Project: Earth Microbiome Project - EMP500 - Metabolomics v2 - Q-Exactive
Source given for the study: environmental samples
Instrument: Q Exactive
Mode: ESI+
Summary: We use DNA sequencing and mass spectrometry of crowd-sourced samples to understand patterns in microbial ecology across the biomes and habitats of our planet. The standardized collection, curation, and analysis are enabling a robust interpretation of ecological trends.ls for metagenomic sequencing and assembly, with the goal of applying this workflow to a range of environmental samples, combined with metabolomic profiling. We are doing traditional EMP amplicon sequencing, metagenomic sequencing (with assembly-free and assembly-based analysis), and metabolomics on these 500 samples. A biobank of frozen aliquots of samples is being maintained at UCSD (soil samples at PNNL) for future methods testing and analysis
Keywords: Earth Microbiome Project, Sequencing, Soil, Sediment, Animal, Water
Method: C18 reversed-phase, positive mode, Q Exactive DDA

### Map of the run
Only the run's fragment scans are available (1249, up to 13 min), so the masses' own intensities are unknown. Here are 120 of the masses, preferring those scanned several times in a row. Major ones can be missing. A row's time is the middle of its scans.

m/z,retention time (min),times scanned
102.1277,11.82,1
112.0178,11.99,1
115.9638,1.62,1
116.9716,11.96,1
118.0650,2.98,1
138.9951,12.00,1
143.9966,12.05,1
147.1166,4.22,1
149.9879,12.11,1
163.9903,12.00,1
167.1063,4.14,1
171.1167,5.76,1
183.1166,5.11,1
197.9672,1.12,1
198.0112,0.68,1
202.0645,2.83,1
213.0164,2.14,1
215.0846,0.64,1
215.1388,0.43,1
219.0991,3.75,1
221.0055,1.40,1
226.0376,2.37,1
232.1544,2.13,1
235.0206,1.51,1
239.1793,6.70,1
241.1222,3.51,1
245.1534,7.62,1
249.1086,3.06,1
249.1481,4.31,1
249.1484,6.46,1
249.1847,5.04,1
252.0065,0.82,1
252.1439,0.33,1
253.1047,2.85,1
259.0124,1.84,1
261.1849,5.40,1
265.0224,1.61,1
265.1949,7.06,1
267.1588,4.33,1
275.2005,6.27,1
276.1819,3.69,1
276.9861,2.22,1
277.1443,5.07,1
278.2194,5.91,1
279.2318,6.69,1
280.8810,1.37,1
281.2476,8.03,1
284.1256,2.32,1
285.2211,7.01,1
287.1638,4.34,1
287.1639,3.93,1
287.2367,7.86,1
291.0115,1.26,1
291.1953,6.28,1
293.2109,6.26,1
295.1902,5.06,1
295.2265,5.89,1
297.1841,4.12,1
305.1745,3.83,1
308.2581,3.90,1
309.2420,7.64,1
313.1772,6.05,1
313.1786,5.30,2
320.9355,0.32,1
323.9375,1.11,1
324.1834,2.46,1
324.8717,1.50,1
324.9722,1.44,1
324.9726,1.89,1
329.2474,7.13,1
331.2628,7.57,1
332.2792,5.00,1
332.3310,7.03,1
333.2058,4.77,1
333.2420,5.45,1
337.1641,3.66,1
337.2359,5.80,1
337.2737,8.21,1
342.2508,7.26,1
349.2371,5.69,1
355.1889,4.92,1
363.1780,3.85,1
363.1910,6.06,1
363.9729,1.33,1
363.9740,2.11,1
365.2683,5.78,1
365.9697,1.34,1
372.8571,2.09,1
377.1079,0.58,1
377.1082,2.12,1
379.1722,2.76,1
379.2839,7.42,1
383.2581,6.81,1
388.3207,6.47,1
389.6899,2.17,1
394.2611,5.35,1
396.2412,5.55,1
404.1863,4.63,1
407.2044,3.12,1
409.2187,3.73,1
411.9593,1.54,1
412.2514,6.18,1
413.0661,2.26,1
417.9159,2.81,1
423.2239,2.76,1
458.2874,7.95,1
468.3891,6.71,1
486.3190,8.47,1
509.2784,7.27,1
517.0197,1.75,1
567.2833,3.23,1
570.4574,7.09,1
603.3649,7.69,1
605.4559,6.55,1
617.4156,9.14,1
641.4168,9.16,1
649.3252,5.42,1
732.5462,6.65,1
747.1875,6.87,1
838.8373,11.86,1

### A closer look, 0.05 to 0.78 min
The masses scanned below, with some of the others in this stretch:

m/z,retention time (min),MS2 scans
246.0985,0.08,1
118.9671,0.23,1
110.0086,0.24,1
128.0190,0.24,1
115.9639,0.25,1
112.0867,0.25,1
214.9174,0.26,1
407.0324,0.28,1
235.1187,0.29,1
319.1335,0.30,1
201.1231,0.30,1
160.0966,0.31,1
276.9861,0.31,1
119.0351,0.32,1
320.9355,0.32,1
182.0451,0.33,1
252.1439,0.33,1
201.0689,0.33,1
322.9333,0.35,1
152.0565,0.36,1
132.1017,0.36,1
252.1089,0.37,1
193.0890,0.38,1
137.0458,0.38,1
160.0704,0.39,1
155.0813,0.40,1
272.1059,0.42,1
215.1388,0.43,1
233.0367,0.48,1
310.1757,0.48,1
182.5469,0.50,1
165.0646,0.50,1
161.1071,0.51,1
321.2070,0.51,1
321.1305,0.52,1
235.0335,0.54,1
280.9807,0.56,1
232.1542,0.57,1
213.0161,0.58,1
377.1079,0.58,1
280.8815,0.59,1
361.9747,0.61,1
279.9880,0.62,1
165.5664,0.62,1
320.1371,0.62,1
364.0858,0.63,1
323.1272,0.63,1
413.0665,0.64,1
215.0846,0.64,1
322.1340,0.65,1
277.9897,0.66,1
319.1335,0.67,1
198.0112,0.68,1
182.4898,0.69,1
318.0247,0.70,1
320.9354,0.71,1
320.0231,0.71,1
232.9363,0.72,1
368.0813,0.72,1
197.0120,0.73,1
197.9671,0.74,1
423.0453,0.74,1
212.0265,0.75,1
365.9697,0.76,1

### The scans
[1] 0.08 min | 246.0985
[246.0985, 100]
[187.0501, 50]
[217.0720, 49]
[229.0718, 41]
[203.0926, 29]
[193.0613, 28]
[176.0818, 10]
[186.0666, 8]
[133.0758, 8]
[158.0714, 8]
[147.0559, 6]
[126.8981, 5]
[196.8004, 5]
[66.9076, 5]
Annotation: [M+H]+ of C11H11N5O2; best candidate, uncertain: N=C1NC(=O)C(=C2CCNC(=O)c3[nH]ccc32)N1.
Peak formulas, by exact mass:
- 133.0758 C8H9N2+
- 147.0559 C8H7N2O+ (loss of C3H5N3O)
- 158.0714 C9H8N3+ (loss of C2H4N2O2)
- 176.0818 C9H10N3O+ (loss of C2H2N2O)
- 186.0666 C10H8N3O+ (loss of CH4N2O)
- 187.0501 C10H7N2O2+ (loss of CH5N3)
- 203.0926 C10H11N4O+ (loss of HNCO)
- 217.0720 C10H9N4O2+ (loss of CH3N)
- 229.0718 C11H9N4O2+ (loss of NH3)
- 246.0985 C11H12N5O2+ precursor
Possible structures for C11H11N5O2 [M+H]+ (probability):
- N=C1NC(=O)C(=C2CCNC(=O)c3[nH]ccc32)N1: 58%
- NC1=NC(=C2CNC(=O)c3[nH]ccc3C2)C(=O)N1: 6%
- none of these: 36%

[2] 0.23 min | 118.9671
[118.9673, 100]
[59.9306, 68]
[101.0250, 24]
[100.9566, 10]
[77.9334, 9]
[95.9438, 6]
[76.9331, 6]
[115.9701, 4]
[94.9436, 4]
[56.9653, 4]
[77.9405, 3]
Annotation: Likely inorganic or metal-containing ion.

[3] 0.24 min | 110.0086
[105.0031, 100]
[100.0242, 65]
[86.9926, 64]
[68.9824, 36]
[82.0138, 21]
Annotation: Likely magnesium adduct ion: MgC3H4NO2+.

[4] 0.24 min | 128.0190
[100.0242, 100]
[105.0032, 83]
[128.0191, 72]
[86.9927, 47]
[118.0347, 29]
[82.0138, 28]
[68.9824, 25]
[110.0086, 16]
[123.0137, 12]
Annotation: Likely magnesium adduct ion: MgC3H6NO3+.

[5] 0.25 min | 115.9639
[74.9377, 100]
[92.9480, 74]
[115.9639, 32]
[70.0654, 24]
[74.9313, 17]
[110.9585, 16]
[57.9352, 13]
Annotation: Likely inorganic or metal-containing ion.

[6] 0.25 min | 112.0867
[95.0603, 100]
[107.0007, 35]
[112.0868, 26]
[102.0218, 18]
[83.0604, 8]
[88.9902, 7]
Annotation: [M+H]+ of C5H9N3; best candidate, uncertain: Histamine, NCCc1c[nH]cn1.
Peak formulas, by exact mass:
- 83.0604 C4H7N2+ (loss of CH3N)
- 95.0603 C5H7N2+ (loss of NH3)
- 112.0868 C5H10N3+ precursor
Possible structures for C5H9N3 [M+H]+ (probability):
- Histamine, NCCc1c[nH]cn1: 67%
- none of these: 33%

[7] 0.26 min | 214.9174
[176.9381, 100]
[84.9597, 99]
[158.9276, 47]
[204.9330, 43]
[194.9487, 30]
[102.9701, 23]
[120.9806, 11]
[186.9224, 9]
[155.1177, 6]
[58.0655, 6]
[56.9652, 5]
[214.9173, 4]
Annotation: Likely inorganic or metal-containing ion.

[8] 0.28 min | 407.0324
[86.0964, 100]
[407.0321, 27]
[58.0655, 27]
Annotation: Likely formula C15H24Br2N2O ([M+H]+, ion C15H25Br2N2O+). Likely class: Benzene and substituted derivatives.
Peak formulas, by exact mass:
- 58.0655 C3H8N+
- 86.0964 C5H12N+
- 407.0321 C15H25Br2N2O+ precursor
Possible structures for C15H24Br2N2O [M+H]+ (probability):
- Aplysamine-1, CN(C)CCCOc1c(Br)cc(CCN(C)C)cc1Br: 46%
- CNCCCc1cc(Br)c(OCCCN(C)C)c(Br)c1 (in silico): 3%
- none of these: 51%

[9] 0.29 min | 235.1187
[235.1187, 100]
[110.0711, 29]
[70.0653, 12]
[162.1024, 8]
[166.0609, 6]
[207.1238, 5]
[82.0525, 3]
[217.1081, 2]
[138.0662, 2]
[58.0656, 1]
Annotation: C11H14N4O2, seen as [M+H]+. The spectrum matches Cyclo(his-pro), O=C1NC(Cc2cnc[nH]2)C(=O)N2CCCC12 (MSI level 2). Class: Carboxylic acids and derivatives.
Peak formulas, by exact mass:
- 70.0653 C4H8N+
- 110.0711 C5H8N3+
- 138.0662 C6H8N3O+ (loss of C5H7NO)
- 162.1024 C9H12N3+ (loss of C2H3NO2)
- 166.0609 C7H8N3O2+ (loss of C4H7N)
- 207.1238 C10H15N4O+ (loss of CO)
- 217.1081 C11H13N4O+ (loss of H2O)
- 235.1187 C11H15N4O2+ precursor

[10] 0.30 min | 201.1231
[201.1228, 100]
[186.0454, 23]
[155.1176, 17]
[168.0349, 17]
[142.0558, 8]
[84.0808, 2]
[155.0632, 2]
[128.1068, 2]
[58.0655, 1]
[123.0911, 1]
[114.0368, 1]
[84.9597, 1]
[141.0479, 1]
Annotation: Ion formula C9H17N2O3+; adduct and structure open. This ion alone may not settle the call.

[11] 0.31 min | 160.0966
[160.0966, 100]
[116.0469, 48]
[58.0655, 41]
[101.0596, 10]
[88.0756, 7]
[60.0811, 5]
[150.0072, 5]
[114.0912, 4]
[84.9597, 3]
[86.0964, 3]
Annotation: Tentatively C2:0 N-Acyl 5-aminovaleric acid, CC(=O)NCCCCC(=O)O or a related isomer (C7H13NO3, [M+H]+). Likely class: Fatty Acyls.
Peak formulas, by exact mass:
- 58.0655 C3H8N+
- 60.0811 C3H10N+
- 86.0964 C5H12N+ (loss of C2H2O3)
- 88.0756 C4H10NO+ (loss of C3H4O2)
- 101.0596 C5H9O2+ (loss of C2H5NO)
- 114.0912 C6H12NO+ (loss of CH2O2)
- 160.0966 C7H14NO3+ precursor
Possible structures for C7H13NO3 [M+H]+ (probability):
- C2:0 N-Acyl 5-aminovaleric acid, CC(=O)NCCCCC(=O)O: 44%
- none of these: 56%

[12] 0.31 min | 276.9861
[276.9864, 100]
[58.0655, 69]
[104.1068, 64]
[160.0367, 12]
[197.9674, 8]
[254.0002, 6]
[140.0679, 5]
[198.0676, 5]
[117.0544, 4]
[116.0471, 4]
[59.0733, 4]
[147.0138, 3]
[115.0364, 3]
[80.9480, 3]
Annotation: Small ions: 58.0655 C3H8N+. No formula scored well. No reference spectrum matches.

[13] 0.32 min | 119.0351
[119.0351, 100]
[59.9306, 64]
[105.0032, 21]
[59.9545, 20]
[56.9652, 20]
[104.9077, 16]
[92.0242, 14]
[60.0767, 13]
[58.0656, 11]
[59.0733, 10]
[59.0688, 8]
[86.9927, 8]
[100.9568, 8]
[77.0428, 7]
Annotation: Ion formula C5H3N4+; adduct and structure open. This ion alone may not settle the call.

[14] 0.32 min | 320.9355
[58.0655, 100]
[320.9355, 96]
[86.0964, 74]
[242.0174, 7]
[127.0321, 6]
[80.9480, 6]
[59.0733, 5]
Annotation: Small ions: 86.0964 C5H12N+, 58.0655 C3H8N+. Possible markers: 86.0964 (leucine or isoleucine immonium). No formula scored well. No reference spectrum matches.

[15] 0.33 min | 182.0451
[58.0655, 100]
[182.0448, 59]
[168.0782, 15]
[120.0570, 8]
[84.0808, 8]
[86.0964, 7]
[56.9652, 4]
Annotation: Formula candidates: C8H8NO4+, score 0.70. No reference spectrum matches.

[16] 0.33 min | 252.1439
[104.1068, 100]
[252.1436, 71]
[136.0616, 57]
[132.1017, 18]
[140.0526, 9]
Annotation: Likely formula C10H22NO6 ([M]+, ion C10H22NO6+).
Peak formulas, by exact mass:
- 104.1068 C5H14NO+
- 132.1017 C6H14NO2+
- 252.1436 C10H22NO6+ precursor
Possible structures for C10H22NO6 [M]+ (probability):
- C[N+](C)(C)CCOC(=O)C(O)C(O)C(O)CO (in silico): 20%
- none of these: 80%

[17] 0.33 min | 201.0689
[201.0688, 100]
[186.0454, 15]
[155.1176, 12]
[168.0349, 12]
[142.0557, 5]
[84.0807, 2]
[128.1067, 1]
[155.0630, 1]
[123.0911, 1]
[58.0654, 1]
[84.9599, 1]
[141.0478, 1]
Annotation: Likely formula C8H12N2O2S ([M+H]+, ion C8H13N2O2S+).
Peak formulas, by exact mass:
- 58.0654 C3H8N+
- 84.0807 C5H10N+
- 123.0911 C7H11N2+ (loss of CH2O2S)
- 141.0478 C6H9N2S+ (loss of C2H4O2)
- 155.0630 C7H11N2S+ (loss of CH2O2)
- 168.0349 C7H8N2OS+•
- 186.0454 C7H10N2O2S+•
- 201.0688 C8H13N2O2S+ precursor

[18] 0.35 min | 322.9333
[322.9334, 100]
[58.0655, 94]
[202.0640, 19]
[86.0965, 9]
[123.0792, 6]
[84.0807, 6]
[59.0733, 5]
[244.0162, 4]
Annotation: Small ions: 86.0965 C5H12N+, 84.0807 C5H10N+, 58.0655 C3H8N+. No formula scored well. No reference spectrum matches.

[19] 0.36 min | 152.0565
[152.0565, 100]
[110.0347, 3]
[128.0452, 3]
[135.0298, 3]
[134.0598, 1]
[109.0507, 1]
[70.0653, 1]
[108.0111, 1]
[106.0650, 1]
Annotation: Ion formula C5H6N5O+; adduct and structure open. Likely class: Imidazopyrimidines. This scan alone may not settle the call.
Peak formulas, by exact mass:
- 109.0507 C4H5N4+ (loss of HNCO)
- 110.0347 C4H4N3O+ (loss of CH2N2)
- 135.0298 C5H3N4O+ (loss of NH3)
- 152.0565 C5H6N5O+ precursor

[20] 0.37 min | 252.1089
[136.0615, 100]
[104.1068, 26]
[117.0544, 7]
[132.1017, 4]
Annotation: [M+H]+ of C10H13N5O3; probably Deoxyadenosine, Nc1ncnc2c1ncn2C1CC(O)C(CO)O1 or a near isomer. Likely class: Purine nucleosides.
Peak formulas, by exact mass:
- 117.0544 C5H9O3+
- 136.0615 C5H6N5+
Possible structures for C10H13N5O3 [M+H]+ (probability):
- Deoxyadenosine, Nc1ncnc2c1ncn2C1CC(O)C(CO)O1: 26%
- none of these: 74%

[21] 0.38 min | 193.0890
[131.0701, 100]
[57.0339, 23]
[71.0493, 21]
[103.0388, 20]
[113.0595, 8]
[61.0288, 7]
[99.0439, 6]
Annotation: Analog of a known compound (C[S+](C)CCC(O)CC(=O)[O-]); mass difference +14.0157, +CH2. Likely C8H16O3S, observed as [M+H]+. Reads as one more CH2 (methylated form or homolog). The formula is firmer than the structure.
Peak formulas, by exact mass:
- 57.0339 C3H5O+
- 61.0288 C2H5O2+
- 71.0493 C4H7O+
- 99.0439 C5H7O2+
- 103.0388 C4H7O3+ (loss of C4H10S)
- 113.0595 C6H9O2+
- 131.0701 C6H11O3+ (loss of C2H6S)

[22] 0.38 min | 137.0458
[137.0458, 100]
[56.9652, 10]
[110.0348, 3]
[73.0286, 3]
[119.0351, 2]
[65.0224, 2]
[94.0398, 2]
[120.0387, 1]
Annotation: Likely formula C5H4N4O ([M+H]+, ion C5H5N4O+).

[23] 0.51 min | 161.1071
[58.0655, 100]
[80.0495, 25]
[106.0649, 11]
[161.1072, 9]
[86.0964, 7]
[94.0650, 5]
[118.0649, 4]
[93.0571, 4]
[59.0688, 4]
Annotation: Ion formula C10H13N2+; adduct and structure open.
Peak formulas, by exact mass:
- 58.0655 C3H8N+
- 80.0495 C5H6N+ (loss of C5H7N)
- 94.0650 C6H8N+ (loss of C4H5N)
- 106.0649 C7H8N+ (loss of C3H5N)
- 118.0649 C8H8N+ (loss of C2H5N)
- 161.1072 C10H13N2+ precursor

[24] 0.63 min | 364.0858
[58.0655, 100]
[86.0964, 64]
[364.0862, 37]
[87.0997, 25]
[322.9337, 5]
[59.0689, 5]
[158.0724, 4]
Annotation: Small ions: 86.0964 C5H12N+, 58.0655 C3H8N+. Possible markers: 86.0964 (leucine or isoleucine immonium). Formula candidates: C17H16ClFN3O3+, score 0.12. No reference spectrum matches.

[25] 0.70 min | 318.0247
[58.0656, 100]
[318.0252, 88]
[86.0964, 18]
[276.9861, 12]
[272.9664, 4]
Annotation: Small ions: 86.0964 C5H12N+, 58.0656 C3H8N+. Possible markers: 86.0964 (leucine or isoleucine immonium). No formula scored well. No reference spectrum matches.

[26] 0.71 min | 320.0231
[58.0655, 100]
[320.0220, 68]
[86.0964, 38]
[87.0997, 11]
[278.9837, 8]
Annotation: Small ions: 86.0964 C5H12N+, 58.0655 C3H8N+. Possible markers: 86.0964 (leucine or isoleucine immonium). No formula scored well. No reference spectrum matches.

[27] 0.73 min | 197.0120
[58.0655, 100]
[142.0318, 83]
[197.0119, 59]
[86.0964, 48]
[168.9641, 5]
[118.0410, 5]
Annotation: No formula scored well. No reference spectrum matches.

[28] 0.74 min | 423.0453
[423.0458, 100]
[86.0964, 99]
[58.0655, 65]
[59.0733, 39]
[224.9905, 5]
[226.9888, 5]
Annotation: Small ions: 86.0964 C5H12N+, 58.0655 C3H8N+. Possible markers: 86.0964 (leucine or isoleucine immonium). Formula candidates: C12H15N4O11S+, score 0.63. The first would be C12H14N4O11S as [M+H]+. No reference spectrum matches.

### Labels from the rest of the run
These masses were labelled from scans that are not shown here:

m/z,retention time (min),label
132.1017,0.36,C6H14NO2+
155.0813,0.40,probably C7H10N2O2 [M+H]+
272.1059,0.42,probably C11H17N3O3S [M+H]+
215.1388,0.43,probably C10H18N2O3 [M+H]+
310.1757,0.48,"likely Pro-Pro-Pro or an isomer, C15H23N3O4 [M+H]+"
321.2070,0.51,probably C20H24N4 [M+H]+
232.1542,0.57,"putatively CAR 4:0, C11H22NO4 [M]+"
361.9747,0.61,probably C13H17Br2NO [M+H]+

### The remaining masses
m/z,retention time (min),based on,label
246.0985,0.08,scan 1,"tentatively N=C1NC(=O)C(=C2CCNC(=O)c3[nH]ccc32)N1, C11H11N5O2 [M+H]+"
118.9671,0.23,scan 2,probably an inorganic or metal-containing ion
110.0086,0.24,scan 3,probably a magnesium adduct ion
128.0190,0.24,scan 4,probably a magnesium adduct ion
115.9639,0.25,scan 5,probably an inorganic or metal-containing ion
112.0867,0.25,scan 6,"tentatively Histamine, C5H9N3 [M+H]+"
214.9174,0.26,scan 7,probably an inorganic or metal-containing ion
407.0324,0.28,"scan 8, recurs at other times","probably C15H24Br2N2O [M+H]+ (perhaps background, or a peak's tail)"
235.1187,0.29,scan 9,"putatively Cyclo(his-pro), C11H14N4O2 [M+H]+"
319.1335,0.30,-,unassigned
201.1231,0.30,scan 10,probably C9H17N2O3+
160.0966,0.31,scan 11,"tentatively C2:0 N-Acyl 5-aminovaleric acid or an isomer, C7H13NO3 [M+H]+"
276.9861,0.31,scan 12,unassigned
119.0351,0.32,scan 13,probably C5H3N4+
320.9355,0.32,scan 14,unassigned
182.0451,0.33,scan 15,unassigned
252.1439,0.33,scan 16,probably C10H22NO6 [M]+
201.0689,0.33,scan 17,probably C8H12N2O2S [M+H]+
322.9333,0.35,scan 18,unassigned
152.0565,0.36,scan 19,probably C5H6N5O+
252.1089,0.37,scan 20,"likely Deoxyadenosine or an isomer, C10H13N5O3 [M+H]+"
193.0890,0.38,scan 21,probably C8H16O3S [M+H]+
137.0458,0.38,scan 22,probably C5H4N4O [M+H]+
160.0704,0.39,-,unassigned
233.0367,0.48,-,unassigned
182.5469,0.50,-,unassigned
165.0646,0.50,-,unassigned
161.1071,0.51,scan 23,C10H13N2+
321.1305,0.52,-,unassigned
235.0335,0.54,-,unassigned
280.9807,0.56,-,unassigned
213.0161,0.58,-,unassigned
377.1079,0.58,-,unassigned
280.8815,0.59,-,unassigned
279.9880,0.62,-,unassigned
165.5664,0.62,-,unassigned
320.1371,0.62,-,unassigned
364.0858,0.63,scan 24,unassigned
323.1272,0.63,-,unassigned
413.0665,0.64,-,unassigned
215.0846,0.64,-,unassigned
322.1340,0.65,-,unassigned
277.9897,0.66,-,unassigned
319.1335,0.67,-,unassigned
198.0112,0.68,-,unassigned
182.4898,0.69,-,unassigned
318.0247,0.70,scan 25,unassigned
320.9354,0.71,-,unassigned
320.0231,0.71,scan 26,unassigned
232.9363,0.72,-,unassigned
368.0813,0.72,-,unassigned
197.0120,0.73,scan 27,unassigned
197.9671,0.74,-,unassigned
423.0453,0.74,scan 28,unassigned
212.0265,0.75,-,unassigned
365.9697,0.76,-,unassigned